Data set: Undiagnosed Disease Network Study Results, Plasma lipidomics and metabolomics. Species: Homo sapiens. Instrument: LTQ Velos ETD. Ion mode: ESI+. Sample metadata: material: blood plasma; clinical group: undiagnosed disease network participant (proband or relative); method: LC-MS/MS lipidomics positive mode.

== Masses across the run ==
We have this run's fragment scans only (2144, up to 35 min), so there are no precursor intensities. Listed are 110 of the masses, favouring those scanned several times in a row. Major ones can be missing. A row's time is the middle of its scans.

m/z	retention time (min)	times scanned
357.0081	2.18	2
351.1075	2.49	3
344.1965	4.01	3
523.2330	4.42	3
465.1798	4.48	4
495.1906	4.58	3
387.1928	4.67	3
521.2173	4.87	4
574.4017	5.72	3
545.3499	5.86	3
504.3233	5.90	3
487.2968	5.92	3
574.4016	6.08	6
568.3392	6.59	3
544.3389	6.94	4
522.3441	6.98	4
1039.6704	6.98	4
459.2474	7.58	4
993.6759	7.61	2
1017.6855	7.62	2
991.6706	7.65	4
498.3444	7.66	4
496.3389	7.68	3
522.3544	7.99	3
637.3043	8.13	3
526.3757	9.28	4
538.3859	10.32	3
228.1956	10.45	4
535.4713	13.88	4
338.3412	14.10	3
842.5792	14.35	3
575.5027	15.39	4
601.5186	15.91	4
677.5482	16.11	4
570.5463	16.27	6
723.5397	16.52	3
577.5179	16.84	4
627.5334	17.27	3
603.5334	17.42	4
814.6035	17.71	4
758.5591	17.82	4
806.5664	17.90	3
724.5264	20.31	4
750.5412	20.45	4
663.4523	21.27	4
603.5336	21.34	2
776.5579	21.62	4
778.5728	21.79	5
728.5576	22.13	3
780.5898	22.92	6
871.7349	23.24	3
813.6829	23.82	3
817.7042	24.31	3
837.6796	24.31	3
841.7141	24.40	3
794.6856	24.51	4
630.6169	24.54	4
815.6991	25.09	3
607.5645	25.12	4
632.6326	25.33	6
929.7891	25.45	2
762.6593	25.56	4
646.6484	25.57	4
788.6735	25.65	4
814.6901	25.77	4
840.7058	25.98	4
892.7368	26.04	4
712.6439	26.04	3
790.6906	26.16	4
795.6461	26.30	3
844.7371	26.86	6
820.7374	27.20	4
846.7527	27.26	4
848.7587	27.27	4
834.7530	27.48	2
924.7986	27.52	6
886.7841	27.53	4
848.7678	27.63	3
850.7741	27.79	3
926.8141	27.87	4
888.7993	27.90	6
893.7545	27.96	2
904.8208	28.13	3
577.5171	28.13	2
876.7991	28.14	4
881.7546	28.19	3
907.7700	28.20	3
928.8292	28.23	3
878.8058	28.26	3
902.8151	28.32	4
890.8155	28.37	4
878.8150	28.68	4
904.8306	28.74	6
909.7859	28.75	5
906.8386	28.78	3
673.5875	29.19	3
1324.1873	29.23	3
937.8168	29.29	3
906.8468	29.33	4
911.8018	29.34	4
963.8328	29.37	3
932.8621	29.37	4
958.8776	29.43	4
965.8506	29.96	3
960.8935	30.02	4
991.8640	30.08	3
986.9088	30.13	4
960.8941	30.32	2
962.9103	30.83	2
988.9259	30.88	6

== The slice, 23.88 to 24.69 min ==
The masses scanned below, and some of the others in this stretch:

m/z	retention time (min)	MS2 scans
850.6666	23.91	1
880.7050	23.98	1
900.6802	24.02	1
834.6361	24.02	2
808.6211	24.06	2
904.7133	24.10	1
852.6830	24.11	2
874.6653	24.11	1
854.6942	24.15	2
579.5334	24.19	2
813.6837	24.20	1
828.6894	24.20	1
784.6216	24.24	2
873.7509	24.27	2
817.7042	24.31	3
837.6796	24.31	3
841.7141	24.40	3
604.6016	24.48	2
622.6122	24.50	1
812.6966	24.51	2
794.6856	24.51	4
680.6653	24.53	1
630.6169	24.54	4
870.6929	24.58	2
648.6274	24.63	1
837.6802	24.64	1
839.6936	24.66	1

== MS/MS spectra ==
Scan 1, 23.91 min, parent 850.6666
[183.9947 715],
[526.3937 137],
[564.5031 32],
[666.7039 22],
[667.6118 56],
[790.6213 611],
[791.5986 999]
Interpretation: Tentative composition C50H93NO7P+. A better scan would help confirm this.
Annotated peaks:
  m/z 790.6213 C48H87O6P+•

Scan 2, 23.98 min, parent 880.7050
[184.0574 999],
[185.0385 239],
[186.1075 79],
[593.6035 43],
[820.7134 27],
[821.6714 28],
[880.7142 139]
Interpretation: Tentative composition C52H97NO7P+. What was isolated is the M+2 isotope of that ion.

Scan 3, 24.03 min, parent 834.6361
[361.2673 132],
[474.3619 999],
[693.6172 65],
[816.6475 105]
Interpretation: Tentative composition C49H89NO7P+.
Annotated peaks:
  m/z 693.6172 C47H81O3+ loss of C2H8NO4P

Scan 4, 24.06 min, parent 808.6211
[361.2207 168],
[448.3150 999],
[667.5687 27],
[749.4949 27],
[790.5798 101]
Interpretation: The ion is C47H87NO7P+. A better scan would help confirm this.

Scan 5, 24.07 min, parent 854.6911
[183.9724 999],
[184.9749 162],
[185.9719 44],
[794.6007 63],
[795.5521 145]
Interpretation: Tentative composition C50H95NO7P+. What was isolated is the M+2 isotope of that ion.

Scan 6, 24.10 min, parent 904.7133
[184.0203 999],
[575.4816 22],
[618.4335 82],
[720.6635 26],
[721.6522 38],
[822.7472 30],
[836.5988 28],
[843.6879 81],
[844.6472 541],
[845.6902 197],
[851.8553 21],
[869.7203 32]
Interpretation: Tentative composition C54H99NO7P+. A better scan would help confirm this. Much of the strong signal is not assigned to this ion.

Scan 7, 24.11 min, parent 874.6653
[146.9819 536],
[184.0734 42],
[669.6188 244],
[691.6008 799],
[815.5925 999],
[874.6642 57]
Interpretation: Tentatively the lipid PC O-42:4 (C50H94NO7P, [M+Na]+). This ion alone may not settle the call.
Annotated peaks:
  m/z 146.9819 C2H5NaO4P+
  m/z 669.6188 C45H81O3+
  m/z 815.5925 C47H85NaO7P+ loss of C3H9N
  m/z 874.6642 precursor

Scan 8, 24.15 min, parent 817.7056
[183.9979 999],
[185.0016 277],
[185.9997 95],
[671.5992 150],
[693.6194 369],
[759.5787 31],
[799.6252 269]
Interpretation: Tentative composition C47H96N2O6P+. What was isolated is the M+2 isotope of that ion.

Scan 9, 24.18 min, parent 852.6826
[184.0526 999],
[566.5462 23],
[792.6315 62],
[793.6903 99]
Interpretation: Elutes with scan 7, and together they fit one molecule, C50H94NO7P, as [M+Na]+ there and [M+H]+ here. Tentatively the lipid PC O-42:4 (C50H94NO7P, [M+H]+). A better scan would help confirm this.

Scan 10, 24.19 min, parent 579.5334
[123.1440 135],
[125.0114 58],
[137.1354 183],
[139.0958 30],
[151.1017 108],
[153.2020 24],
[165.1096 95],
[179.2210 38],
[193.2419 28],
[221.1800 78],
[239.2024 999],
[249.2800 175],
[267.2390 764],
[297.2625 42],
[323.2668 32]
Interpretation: The ion is C37H71O4+. A better scan would help confirm this.

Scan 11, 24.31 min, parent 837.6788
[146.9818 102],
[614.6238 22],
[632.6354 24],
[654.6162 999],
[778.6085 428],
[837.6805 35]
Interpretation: Probably SM 42:1;O2, C47H95N2O6P, as [M+Na]+.
Annotated peaks:
  m/z 146.9818 C2H5NaO4P+
  m/z 778.6085 C44H86NNaO6P+ loss of C3H9N
  m/z 837.6805 precursor

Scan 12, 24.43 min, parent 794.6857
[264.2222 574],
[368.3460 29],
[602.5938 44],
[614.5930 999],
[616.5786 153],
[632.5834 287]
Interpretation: The ion is C48H92NO7+. A better scan would help confirm this.

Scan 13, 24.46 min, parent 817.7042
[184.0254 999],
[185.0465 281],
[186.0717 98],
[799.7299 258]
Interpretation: Tentative composition C47H96N2O6P+. What was isolated is the M+2 isotope of that ion.

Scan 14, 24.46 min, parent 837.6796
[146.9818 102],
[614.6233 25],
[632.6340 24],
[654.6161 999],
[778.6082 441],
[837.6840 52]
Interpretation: Probably SM 42:1;O2, C47H95N2O6P, as [M+Na]+.
Annotated peaks:
  m/z 146.9818 C2H5NaO4P+
  m/z 778.6082 C44H86NNaO6P+ loss of C3H9N
  m/z 837.6840 precursor

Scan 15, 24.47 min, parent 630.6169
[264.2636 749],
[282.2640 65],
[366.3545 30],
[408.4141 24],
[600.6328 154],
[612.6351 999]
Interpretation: Tentative composition C42H80NO2+. Much of the strong signal is not assigned to this ion.

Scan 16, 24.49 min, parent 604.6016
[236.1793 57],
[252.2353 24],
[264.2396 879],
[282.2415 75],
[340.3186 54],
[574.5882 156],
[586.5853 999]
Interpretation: The ion is C40H78NO2+. A better scan would help confirm this.

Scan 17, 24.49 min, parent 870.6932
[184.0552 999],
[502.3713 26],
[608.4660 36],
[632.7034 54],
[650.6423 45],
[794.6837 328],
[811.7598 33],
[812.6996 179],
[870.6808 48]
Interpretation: Tentative composition C50H97NO8P+. Much of the strong signal is not assigned to this ion.

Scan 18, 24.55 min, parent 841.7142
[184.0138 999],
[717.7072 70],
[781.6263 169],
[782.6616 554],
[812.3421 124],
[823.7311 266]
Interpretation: The ion is C49H98N2O6P+. A better scan would help confirm this.

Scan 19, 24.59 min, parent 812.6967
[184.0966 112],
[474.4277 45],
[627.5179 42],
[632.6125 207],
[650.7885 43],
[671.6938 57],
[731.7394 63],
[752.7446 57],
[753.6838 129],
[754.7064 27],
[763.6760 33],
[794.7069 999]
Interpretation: Tentative composition C48H94NO8+. Much of the strong signal is not assigned to this ion.

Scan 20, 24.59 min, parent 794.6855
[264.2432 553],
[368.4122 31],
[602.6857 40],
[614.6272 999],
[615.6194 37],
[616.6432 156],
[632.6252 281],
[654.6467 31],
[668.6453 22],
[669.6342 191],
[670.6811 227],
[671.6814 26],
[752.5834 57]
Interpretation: The ion is C48H92NO7+. A better scan would help confirm this.

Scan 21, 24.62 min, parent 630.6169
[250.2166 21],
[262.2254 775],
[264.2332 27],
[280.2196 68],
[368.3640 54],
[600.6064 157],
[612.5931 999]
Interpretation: Tentative composition C42H80NO2+. A better scan would help confirm this. Much of the strong signal is not assigned to this ion.

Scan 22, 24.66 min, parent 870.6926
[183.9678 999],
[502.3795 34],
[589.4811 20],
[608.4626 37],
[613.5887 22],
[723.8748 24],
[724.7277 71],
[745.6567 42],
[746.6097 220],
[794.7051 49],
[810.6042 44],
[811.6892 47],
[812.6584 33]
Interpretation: Tentative composition C50H97NO8P+.

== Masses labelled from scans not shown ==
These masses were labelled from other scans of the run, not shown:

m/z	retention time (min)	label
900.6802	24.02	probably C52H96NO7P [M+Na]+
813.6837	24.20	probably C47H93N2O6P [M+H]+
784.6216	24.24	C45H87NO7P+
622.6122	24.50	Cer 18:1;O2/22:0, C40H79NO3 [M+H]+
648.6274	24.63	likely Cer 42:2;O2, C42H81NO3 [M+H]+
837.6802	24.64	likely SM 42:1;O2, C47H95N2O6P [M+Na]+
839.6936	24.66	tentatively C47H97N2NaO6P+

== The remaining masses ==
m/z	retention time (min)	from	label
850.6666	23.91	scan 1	tentatively C50H93NO7P+
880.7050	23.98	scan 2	perhaps an isotope peak of C52H97NO7P+
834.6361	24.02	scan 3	tentatively C49H89NO7P+
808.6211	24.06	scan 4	probably C47H87NO7P+
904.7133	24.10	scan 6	tentatively C54H99NO7P+ (the spectrum may be mixed)
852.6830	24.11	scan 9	tentatively PC O-42:4, C50H94NO7P [M+H]+
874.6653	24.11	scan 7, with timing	probably [M+Na]+ of the molecule that gives 852.6830 (tentatively PC O-42:4)
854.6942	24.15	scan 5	perhaps an isotope peak of C50H95NO7P+
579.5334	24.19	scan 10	probably C37H71O4+
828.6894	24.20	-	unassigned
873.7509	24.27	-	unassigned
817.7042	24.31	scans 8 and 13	perhaps an isotope peak of C47H96N2O6P+
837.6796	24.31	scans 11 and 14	likely SM 42:1;O2, C47H95N2O6P [M+Na]+
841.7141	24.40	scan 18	probably C49H98N2O6P+
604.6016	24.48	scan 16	probably C40H78NO2+
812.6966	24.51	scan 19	tentatively C48H94NO8+ (the spectrum may be mixed)
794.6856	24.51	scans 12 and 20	probably C48H92NO7+
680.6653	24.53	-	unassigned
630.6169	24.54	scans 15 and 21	tentatively C42H80NO2+ (the spectrum may be mixed)
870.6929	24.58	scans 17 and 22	tentatively C50H97NO8P+ (the spectrum may be mixed)

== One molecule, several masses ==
- At 24.11 min, 2 masses probably come from one molecule, tentatively PC O-42:4 (C50H94NO7P): 852.6830 [M+H]+ and 874.6653 [M+Na]+.